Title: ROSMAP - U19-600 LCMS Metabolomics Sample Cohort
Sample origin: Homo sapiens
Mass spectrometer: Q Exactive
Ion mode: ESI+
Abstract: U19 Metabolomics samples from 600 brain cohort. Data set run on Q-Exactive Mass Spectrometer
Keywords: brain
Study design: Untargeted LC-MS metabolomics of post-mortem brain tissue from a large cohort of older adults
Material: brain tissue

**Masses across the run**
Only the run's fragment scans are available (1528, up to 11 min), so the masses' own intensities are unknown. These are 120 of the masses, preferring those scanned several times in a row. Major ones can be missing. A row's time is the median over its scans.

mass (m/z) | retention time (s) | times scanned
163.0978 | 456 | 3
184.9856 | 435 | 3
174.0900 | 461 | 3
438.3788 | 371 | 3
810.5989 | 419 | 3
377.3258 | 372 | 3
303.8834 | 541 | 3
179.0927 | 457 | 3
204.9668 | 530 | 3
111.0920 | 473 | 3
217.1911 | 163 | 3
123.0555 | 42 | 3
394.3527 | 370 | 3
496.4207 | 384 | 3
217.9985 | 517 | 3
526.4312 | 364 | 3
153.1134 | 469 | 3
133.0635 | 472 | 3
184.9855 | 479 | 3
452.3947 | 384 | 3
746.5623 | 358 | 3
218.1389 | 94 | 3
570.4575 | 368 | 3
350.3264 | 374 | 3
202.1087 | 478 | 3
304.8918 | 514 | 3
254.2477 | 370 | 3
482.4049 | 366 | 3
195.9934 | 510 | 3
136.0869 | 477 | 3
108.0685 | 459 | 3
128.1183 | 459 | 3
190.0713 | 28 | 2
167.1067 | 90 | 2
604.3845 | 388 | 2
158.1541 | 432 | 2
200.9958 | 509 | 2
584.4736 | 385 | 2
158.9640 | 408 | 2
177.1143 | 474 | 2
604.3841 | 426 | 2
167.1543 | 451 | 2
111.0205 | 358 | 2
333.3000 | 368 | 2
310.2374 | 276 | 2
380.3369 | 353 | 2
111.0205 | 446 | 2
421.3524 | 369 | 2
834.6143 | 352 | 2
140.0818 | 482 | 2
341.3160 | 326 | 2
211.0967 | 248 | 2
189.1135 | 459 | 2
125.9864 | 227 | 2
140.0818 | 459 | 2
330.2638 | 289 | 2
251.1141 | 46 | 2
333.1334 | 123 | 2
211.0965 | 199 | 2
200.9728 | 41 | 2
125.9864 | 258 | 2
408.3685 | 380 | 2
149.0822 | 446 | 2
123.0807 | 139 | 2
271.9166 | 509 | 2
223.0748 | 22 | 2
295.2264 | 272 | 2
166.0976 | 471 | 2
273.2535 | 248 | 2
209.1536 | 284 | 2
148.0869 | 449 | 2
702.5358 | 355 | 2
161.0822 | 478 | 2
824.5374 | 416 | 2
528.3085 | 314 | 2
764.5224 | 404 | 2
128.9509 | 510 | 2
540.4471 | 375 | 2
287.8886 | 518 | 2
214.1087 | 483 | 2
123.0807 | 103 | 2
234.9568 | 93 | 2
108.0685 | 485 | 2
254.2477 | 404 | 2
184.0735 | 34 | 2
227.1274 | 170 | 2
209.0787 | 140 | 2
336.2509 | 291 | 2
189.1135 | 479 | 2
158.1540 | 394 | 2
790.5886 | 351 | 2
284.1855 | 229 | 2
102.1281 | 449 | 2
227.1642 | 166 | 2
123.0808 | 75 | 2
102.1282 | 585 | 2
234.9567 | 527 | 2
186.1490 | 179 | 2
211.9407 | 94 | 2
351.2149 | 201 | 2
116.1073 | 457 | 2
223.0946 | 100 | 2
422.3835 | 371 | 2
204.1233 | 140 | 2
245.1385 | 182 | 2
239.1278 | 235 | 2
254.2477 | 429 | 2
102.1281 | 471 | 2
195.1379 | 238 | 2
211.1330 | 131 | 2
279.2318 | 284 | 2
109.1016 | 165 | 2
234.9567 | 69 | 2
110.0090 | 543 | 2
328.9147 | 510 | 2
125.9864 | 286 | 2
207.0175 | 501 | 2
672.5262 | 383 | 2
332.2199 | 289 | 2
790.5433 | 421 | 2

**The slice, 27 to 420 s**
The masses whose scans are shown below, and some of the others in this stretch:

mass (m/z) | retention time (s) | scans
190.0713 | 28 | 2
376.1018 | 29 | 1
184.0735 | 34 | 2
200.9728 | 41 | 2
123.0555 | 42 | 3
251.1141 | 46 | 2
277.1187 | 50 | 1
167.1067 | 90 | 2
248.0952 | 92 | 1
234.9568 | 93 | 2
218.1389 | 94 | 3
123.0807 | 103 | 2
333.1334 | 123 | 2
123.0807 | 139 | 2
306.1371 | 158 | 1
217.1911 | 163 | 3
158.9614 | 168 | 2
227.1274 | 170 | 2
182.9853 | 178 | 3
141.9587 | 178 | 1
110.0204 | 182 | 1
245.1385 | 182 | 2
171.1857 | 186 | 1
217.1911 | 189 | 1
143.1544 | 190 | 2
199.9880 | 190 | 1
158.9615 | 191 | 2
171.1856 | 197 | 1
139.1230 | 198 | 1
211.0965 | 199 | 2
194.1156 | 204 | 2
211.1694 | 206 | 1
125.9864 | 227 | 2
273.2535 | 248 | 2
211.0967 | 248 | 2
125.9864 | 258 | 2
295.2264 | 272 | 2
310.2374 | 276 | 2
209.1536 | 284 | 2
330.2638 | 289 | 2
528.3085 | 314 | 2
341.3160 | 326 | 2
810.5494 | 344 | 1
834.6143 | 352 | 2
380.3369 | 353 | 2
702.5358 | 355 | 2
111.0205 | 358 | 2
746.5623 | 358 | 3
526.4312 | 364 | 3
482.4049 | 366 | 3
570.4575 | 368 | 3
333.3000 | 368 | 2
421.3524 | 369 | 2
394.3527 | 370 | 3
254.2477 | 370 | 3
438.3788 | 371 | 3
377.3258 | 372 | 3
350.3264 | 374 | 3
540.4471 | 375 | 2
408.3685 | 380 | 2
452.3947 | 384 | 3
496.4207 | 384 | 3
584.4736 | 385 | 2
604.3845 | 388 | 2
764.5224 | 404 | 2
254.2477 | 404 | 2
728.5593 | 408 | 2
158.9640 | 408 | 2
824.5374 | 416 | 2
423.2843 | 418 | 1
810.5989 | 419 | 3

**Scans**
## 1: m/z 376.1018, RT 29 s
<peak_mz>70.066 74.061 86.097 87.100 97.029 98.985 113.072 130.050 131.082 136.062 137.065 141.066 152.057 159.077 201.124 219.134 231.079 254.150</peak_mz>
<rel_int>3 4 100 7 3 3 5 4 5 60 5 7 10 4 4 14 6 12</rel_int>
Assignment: Small ions: 141.066 C6H9N2O2+, 136.062 C5H6N5+, 86.097 C5H12N+. Often a marker: 136.062 (protonated adenine), 86.097 (leucine or isoleucine immonium); isomers are possible. Formula candidates: C12H19N5O7P+ 0.36.

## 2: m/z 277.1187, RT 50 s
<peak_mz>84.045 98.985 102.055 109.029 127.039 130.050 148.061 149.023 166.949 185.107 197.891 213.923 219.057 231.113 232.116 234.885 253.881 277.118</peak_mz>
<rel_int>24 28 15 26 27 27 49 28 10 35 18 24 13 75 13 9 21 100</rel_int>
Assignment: Best ion formula, uncertain: C14H17N2O4+. Another ion of the same compound would help confirm this. Estimated probability 0.63.
Fragment ions:
  m/z 84.045 C4H6NO+ loss of C10H11NO3
  m/z 102.055 C4H8NO2+ loss of C10H9NO2
  m/z 109.029 C6H5O2+ loss of C8H12N2O2
  m/z 127.039 C6H7O3+ loss of C8H10N2O
  m/z 130.050 C5H8NO3+ loss of C9H9NO
  m/z 148.061 C5H10NO4+ loss of C9H7N
  m/z 149.023 C8H5O3+ loss of C6H12N2O
  m/z 185.107 C12H13N2+ loss of C2H4O4
  m/z 231.113 C13H15N2O2+ loss of CH2O2
  m/z 277.118 C14H17N2O4+ precursor

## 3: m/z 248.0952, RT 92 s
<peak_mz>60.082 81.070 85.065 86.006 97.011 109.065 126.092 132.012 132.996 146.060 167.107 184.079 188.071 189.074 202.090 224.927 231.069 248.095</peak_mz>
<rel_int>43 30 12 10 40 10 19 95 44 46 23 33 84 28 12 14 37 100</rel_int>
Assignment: C10H18NO4S+; most likely C10H17NO4S as [M+H]+. No structure assigned. Estimated probability 0.76. Class: Carboxylic acids and derivatives.
Fragment ions:
  m/z 60.082 C3H10N+ loss of C7H8O4S
  m/z 81.070 C6H9+ loss of C4H9NO4S
  m/z 85.065 C5H9O+ loss of C5H9NO3S
  m/z 86.006 C3H4NS+ loss of C7H14O4
  m/z 97.011 C5H5S+ loss of C5H13NO4
  m/z 109.065 C7H9O+ loss of C3H9NO3S
  m/z 126.092 C7H12NO+ loss of C3H6O3S
  m/z 132.012 C4H6NO2S+ loss of C6H12O2
  m/z 132.996 C4H5O3S+ loss of C6H13NO
  m/z 146.060 C9H8NO+
  m/z 167.107 C10H15O2+ loss of H3NO2S
  m/z 184.079 C9H14NOS+ loss of CH2O2 + H2O
  m/z 202.090 C9H16NO2S+ loss of CH2O2
  m/z 231.069 C10H15O4S+ loss of NH3
  m/z 248.095 C10H18NO4S+ precursor
Chance of each structure for C10H17NO4S [M+H]+:
  38% 2-(5-carboxypentyl)-1,3-thiazolidine-4-carboxylic acid, O=C(O)CCCCCC1NC(C(=O)O)CS1
  6% CCCCC(C(=O)O)C1NC(C(=O)O)CS1 (in silico)
  3% CC(C)CC(C(=O)O)C1NC(C(=O)O)CS1 (in silico)
  53% something else

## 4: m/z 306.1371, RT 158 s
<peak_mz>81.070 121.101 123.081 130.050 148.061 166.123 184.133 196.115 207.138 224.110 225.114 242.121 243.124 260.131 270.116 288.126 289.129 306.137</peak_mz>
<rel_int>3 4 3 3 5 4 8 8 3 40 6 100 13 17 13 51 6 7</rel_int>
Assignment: C13H24NO5S+; most likely C13H23NO5S as [M+H]+. No structure assigned. Estimated probability 0.89.
Fragment ions:
  m/z 148.061 C5H10NO4+ loss of C8H14OS
  m/z 166.123 C10H16NO+ loss of C3H8O4S
  m/z 184.133 C10H18NO2+ loss of C3H6O3S
  m/z 196.115 C11H18NS+ loss of C2H6O5
  m/z 224.110 C12H18NOS+
  m/z 242.121 C12H20NO2S+ loss of CH2O2 + H2O
  m/z 260.131 C12H22NO3S+ loss of CH2O2
  m/z 270.116 C13H20NO3S+ loss of 2 H2O
  m/z 306.137 C13H24NO5S+ precursor

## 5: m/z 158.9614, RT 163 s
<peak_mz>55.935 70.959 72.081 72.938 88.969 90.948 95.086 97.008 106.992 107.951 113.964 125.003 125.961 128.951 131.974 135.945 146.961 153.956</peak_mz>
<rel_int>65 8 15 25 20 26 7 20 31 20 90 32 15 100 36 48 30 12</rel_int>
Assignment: Reads as salt cluster ion. Estimated probability 0.80.

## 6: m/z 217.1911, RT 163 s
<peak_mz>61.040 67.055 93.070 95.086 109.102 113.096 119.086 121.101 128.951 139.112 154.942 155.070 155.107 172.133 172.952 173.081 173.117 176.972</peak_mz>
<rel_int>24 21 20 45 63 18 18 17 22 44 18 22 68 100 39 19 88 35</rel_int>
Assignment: Best ion formula, uncertain: C11H25N2O2+. Another ion of the same compound would help confirm this. Estimated probability 0.67.
Fragment ions:
  m/z 67.055 C5H7+
  m/z 93.070 C7H9+
  m/z 95.086 C7H11+
  m/z 109.102 C8H13+
  m/z 113.096 C7H13O+ loss of C4H12N2O
  m/z 119.086 C9H11+
  m/z 121.101 C9H13+
  m/z 139.112 C9H15O+
  m/z 172.133 C9H18NO2+ loss of C2H7N

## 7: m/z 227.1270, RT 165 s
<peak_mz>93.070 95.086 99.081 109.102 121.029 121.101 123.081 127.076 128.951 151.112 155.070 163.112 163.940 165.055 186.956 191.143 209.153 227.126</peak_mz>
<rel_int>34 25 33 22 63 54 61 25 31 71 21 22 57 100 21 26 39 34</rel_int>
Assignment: Composition C12H19O4+; not identified further. This scan alone may not settle the call. Estimated probability 0.90.
Fragment ions:
  m/z 93.070 C7H9+ loss of C5H10O4
  m/z 95.086 C7H11+ loss of C5H8O4
  m/z 99.081 C6H11O+ loss of C6H8O3
  m/z 109.102 C8H13+ loss of C4H6O4
  m/z 121.029 C7H5O2+
  m/z 121.101 C9H13+ loss of C3H6O4
  m/z 123.081 C8H11O+ loss of C4H8O3
  m/z 127.076 C7H11O2+ loss of C5H8O2
  m/z 151.112 C10H15O+ loss of C2H4O3
  m/z 155.070 C8H11O3+ loss of C4H8O
  m/z 163.112 C11H15O+ loss of CH2O2 + H2O
  m/z 165.055 C9H9O3+
  m/z 227.126 C12H19O4+ precursor

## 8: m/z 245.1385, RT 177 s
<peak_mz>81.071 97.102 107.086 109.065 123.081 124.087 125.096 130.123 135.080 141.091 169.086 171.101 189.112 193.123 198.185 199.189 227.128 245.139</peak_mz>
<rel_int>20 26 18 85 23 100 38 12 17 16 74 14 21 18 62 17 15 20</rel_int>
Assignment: Best ion formula, uncertain: C12H21O5+. Estimated probability 0.79.
Fragment ions:
  m/z 81.071 C6H9+ loss of C6H12O5
  m/z 97.102 C7H13+ loss of C5H8O5
  m/z 107.086 C8H11+ loss of C4H10O5
  m/z 109.065 C7H9O+ loss of C5H12O4
  m/z 123.081 C8H11O+ loss of C4H10O4
  m/z 125.096 C8H13O+ loss of C4H8O4
  m/z 135.080 C9H11O+
  m/z 141.091 C8H13O2+ loss of C4H8O3
  m/z 169.086 C9H13O3+ loss of C3H8O2
  m/z 171.101 C9H15O3+ loss of C3H6O2
  m/z 189.112 C9H17O4+ loss of C3H4O
  m/z 227.128 C12H19O4+ loss of H2O
  m/z 245.139 C12H21O5+ precursor

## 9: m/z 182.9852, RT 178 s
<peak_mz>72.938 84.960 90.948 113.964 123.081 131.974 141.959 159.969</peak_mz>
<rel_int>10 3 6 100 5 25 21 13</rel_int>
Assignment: Reads as inorganic or metal-containing ion. Estimated probability 0.80.

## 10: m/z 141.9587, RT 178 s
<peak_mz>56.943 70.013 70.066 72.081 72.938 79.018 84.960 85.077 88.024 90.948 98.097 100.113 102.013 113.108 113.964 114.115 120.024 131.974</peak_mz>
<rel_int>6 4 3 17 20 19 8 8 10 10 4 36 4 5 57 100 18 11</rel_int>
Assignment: Probably not a sample metabolite as such: iron adduct ion, FeC3H4NO2+. This scan alone may not settle the call. Estimated probability 0.95.

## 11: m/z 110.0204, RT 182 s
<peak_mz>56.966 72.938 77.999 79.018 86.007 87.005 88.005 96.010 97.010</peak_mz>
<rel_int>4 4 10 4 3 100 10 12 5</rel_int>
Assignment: Reads as inorganic or metal-containing ion. This scan alone may not settle the call. Estimated probability 0.89.

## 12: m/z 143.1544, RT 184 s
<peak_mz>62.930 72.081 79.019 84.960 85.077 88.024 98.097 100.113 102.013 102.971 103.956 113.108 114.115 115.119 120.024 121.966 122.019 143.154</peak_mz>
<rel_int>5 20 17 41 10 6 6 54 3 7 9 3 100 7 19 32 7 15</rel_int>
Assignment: C8H19N2+; most likely C8H18N2 as [M+H]+. No structure assigned. Estimated probability 0.74.
Fragment ions:
  m/z 72.081 C4H10N+ loss of C4H9N
  m/z 85.077 C4H9N2+ loss of C4H10
  m/z 98.097 C6H12N+ loss of C2H7N
  m/z 100.113 C6H14N+ loss of C2H5N
  m/z 143.154 C8H19N2+ precursor

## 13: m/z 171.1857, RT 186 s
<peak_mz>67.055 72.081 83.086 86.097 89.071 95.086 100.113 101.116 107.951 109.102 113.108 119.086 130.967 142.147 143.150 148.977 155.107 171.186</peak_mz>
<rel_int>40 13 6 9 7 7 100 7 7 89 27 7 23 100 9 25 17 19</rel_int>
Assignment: C10H23N2+; most likely C10H22N2 as [M+H]+. No structure assigned. Estimated probability 0.84.
Fragment ions:
  m/z 67.055 C5H7+
  m/z 72.081 C4H10N+ loss of C6H13N
  m/z 83.086 C6H11+ loss of C4H12N2
  m/z 86.097 C5H12N+ loss of C5H11N
  m/z 100.113 C6H14N+ loss of C4H9N
  m/z 113.108 C6H13N2+ loss of C4H10
  m/z 171.186 C10H23N2+ precursor

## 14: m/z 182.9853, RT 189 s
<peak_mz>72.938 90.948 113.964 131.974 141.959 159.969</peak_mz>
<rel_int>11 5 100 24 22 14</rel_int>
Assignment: Reads as inorganic or metal-containing ion. Estimated probability 0.80.

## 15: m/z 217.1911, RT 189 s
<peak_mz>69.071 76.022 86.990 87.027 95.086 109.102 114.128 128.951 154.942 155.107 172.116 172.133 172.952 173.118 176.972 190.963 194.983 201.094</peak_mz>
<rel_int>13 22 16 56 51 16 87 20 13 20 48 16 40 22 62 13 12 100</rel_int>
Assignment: Best ion formula, uncertain: C11H25N2O2+. Another ion of the same compound would help confirm this. Much of the strong signal is not assigned to this ion.

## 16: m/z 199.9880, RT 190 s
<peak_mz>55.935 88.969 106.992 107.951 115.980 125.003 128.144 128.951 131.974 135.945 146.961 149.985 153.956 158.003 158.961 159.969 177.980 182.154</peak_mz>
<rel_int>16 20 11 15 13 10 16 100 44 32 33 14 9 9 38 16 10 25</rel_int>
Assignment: Reads as inorganic or metal-containing ion. Estimated probability 0.80.

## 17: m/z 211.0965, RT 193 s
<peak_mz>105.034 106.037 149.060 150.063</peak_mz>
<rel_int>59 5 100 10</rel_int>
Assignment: Likely 2-(2-Hydroxyethoxy)ethyl benzoate, O=C(OCCOCCO)c1ccccc1 (C11H14O4, [M+H]+). Estimated probability 0.76. Class: Benzene and substituted derivatives.
Fragment ions:
  m/z 105.034 C7H5O+ benzoyl
  m/z 149.060 C9H9O2+ (*CCOC(=O)c1ccccc1)
Chance of each structure for C11H14O4 [M+H]+:
  76% 2-(2-Hydroxyethoxy)ethyl benzoate, O=C(OCCOCCO)c1ccccc1
  24% something else

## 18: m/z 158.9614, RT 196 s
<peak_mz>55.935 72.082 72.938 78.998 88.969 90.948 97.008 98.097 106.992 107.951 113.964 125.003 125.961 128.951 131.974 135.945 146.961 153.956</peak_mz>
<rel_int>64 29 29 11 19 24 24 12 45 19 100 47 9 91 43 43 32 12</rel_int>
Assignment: Reads as salt cluster ion. Estimated probability 0.80.

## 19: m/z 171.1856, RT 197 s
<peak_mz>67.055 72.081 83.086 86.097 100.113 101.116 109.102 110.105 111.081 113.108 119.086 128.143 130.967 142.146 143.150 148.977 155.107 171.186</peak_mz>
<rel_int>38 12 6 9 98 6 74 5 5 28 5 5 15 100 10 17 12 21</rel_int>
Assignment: C10H23N2+; most likely C10H22N2 as [M+H]+. No structure assigned. Estimated probability 0.84.
Fragment ions:
  m/z 67.055 C5H7+
  m/z 72.081 C4H10N+ loss of C6H13N
  m/z 83.086 C6H11+ loss of C4H12N2
  m/z 86.097 C5H12N+ loss of C5H11N
  m/z 100.113 C6H14N+ loss of C4H9N
  m/z 113.108 C6H13N2+ loss of C4H10
  m/z 128.143 C8H18N+ loss of C2H5N
  m/z 171.186 C10H23N2+ precursor

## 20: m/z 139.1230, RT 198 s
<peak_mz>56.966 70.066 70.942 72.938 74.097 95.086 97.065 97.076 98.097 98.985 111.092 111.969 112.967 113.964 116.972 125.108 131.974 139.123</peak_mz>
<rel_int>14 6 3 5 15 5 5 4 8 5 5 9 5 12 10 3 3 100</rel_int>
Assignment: Best ion formula, uncertain: C8H15N2+. This spectrum alone may not be enough to confirm it.

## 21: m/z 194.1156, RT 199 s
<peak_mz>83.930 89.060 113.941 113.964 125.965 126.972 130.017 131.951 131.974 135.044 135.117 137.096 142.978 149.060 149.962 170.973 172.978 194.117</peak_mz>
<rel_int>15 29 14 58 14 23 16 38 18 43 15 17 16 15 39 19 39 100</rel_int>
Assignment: Reads as inorganic or metal-containing ion. This scan alone may not settle the call. Estimated probability 0.78.

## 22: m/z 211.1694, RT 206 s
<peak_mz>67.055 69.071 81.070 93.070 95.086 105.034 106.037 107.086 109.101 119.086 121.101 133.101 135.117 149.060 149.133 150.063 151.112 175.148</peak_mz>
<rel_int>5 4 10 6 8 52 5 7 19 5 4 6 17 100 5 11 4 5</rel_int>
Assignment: C13H23O2+; most likely C13H22O2 as [M+H]+. No structure assigned. Much of the strong signal is not assigned to this ion.

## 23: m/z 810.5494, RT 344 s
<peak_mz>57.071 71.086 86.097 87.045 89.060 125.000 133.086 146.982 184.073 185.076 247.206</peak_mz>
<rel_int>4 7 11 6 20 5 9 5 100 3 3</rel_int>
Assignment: Small ions: 133.086 C6H13O3+, 89.060 C4H9O2+, 87.045 C4H7O2+, 86.097 C5H12N+, 71.086 C5H11+. Often a marker: 89.060 (polyethylene glycol unit); isomers are possible.

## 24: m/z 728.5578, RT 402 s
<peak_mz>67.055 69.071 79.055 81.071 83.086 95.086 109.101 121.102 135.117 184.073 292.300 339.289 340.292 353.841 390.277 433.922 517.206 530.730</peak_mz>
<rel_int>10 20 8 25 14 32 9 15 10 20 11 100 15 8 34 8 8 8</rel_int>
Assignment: Composition C41H79NO7P+; not identified further. Estimated probability 1.00. Class: Glycerophospholipids.
Fragment ions:
  m/z 67.055 C5H7+
  m/z 69.071 C5H9+
  m/z 79.055 C6H7+
  m/z 81.071 C6H9+
  m/z 83.086 C6H11+
  m/z 95.086 C7H11+
  m/z 109.101 C8H13+
  m/z 121.102 C9H13+
  m/z 135.117 C10H15+
  m/z 184.073 C5H15NO4P+
  m/z 390.277 C20H41NO4P+

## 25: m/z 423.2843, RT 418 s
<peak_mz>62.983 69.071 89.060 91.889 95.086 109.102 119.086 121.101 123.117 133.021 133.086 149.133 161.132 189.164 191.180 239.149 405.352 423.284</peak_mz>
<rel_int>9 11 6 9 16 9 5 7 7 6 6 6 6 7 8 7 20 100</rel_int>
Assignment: Small ions: 149.133 C11H17+, 133.086 C6H13O3+, 123.117 C9H15+, 121.101 C9H13+, 119.086 C9H11+, 109.102 C8H13+, 95.086 C7H11+, 89.060 C4H9O2+. Often a marker: 133.086 (polyethylene glycol unit), 89.060 (polyethylene glycol unit); isomers are possible.

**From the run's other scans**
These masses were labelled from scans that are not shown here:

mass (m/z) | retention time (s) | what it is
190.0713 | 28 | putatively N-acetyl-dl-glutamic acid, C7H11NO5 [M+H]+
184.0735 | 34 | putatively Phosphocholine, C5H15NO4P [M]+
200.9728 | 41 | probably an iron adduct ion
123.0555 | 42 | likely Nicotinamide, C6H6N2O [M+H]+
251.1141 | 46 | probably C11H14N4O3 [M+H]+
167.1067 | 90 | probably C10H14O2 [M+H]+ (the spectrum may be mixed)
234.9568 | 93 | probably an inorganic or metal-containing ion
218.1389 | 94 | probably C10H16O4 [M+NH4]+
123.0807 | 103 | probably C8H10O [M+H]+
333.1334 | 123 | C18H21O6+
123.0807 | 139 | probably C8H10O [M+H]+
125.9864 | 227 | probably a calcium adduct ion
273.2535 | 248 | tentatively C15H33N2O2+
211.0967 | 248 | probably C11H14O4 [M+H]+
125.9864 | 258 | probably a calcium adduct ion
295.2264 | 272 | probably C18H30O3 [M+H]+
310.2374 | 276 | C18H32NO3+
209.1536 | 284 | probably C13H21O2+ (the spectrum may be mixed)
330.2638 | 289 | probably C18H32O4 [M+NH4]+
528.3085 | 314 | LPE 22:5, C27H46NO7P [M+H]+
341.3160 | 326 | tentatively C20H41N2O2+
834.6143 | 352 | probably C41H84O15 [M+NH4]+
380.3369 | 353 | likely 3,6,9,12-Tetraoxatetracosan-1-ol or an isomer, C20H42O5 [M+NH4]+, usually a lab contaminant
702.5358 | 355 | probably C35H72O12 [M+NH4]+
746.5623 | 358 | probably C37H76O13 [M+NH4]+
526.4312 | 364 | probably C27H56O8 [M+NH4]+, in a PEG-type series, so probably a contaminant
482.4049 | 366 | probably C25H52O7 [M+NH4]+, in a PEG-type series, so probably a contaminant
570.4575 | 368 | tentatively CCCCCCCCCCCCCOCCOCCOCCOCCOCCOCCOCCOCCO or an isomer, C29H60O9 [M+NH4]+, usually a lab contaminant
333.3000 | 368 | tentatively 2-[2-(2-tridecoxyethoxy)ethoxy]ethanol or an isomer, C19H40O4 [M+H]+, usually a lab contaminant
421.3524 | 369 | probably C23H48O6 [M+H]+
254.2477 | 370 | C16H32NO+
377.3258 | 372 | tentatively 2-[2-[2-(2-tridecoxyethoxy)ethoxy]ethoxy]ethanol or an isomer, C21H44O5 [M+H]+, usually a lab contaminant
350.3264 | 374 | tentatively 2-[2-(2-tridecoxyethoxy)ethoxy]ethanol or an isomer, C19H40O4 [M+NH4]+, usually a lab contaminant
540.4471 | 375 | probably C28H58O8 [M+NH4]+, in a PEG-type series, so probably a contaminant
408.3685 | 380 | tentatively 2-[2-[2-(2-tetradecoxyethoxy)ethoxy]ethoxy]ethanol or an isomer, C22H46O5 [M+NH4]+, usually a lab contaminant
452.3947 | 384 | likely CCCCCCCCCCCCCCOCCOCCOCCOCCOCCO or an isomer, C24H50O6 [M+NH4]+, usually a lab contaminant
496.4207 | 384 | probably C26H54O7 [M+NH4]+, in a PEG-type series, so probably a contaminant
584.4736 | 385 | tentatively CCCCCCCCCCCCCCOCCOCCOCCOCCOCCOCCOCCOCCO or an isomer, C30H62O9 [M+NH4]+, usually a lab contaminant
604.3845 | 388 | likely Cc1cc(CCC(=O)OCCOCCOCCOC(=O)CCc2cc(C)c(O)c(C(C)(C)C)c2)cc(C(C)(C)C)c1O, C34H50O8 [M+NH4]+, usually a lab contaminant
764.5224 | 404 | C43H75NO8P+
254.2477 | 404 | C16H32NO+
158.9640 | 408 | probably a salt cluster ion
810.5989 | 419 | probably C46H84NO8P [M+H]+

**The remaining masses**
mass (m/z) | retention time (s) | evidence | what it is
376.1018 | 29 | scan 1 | unassigned
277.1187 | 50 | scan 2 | tentatively C14H17N2O4+
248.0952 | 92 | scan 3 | probably C10H17NO4S [M+H]+
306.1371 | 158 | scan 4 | probably C13H23NO5S [M+H]+
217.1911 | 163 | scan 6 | tentatively C11H25N2O2+
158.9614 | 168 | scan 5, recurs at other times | probably a salt cluster ion (perhaps background, or a peak's tail)
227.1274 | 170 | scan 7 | probably C12H19O4+
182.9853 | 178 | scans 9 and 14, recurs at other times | probably an inorganic or metal-containing ion (perhaps background, or a peak's tail)
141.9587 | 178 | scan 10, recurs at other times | probably an iron adduct ion (perhaps background, or a peak's tail)
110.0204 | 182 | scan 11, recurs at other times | probably an inorganic or metal-containing ion (perhaps background, or a peak's tail)
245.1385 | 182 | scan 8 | tentatively C12H21O5+
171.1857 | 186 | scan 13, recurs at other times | probably C10H22N2 [M+H]+ (perhaps background, or a peak's tail)
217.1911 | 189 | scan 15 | tentatively C11H25N2O2+ (the spectrum may be mixed)
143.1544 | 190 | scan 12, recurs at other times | probably C8H18N2 [M+H]+ (perhaps background, or a peak's tail)
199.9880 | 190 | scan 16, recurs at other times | probably an inorganic or metal-containing ion (perhaps background, or a peak's tail)
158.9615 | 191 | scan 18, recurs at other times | probably a salt cluster ion (perhaps background, or a peak's tail)
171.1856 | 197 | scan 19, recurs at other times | probably C10H22N2 [M+H]+ (perhaps background, or a peak's tail)
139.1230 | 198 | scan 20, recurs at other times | tentatively C8H15N2+ (perhaps background, or a peak's tail)
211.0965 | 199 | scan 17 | likely 2-(2-Hydroxyethoxy)ethyl benzoate, C11H14O4 [M+H]+, usually a lab contaminant
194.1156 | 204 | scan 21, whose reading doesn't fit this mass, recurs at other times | unassigned (perhaps background, or a peak's tail)
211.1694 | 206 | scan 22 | probably C13H22O2 [M+H]+ (the spectrum may be mixed)
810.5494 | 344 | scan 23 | unassigned
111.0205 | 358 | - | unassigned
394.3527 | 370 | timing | probably [M+NH4]+ of the molecule that gives 377.3258 (C21H44O5), usually a lab contaminant
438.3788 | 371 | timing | probably [M+NH4]+ of the molecule that gives 421.3524 (C23H48O6)
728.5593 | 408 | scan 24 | C41H79NO7P+
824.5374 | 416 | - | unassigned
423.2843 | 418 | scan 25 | unassigned

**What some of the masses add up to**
- At 369 s, 2 masses probably come from one molecule, C23H48O6: 421.3524 [M+H]+ and 438.3788 [M+NH4]+.
- At 372 s, 2 masses probably come from one molecule, tentatively 2-[2-[2-(2-tridecoxyethoxy)ethoxy]ethoxy]ethanol or an isomer (C21H44O5), usually a lab contaminant: 377.3258 [M+H]+ and 394.3527 [M+NH4]+.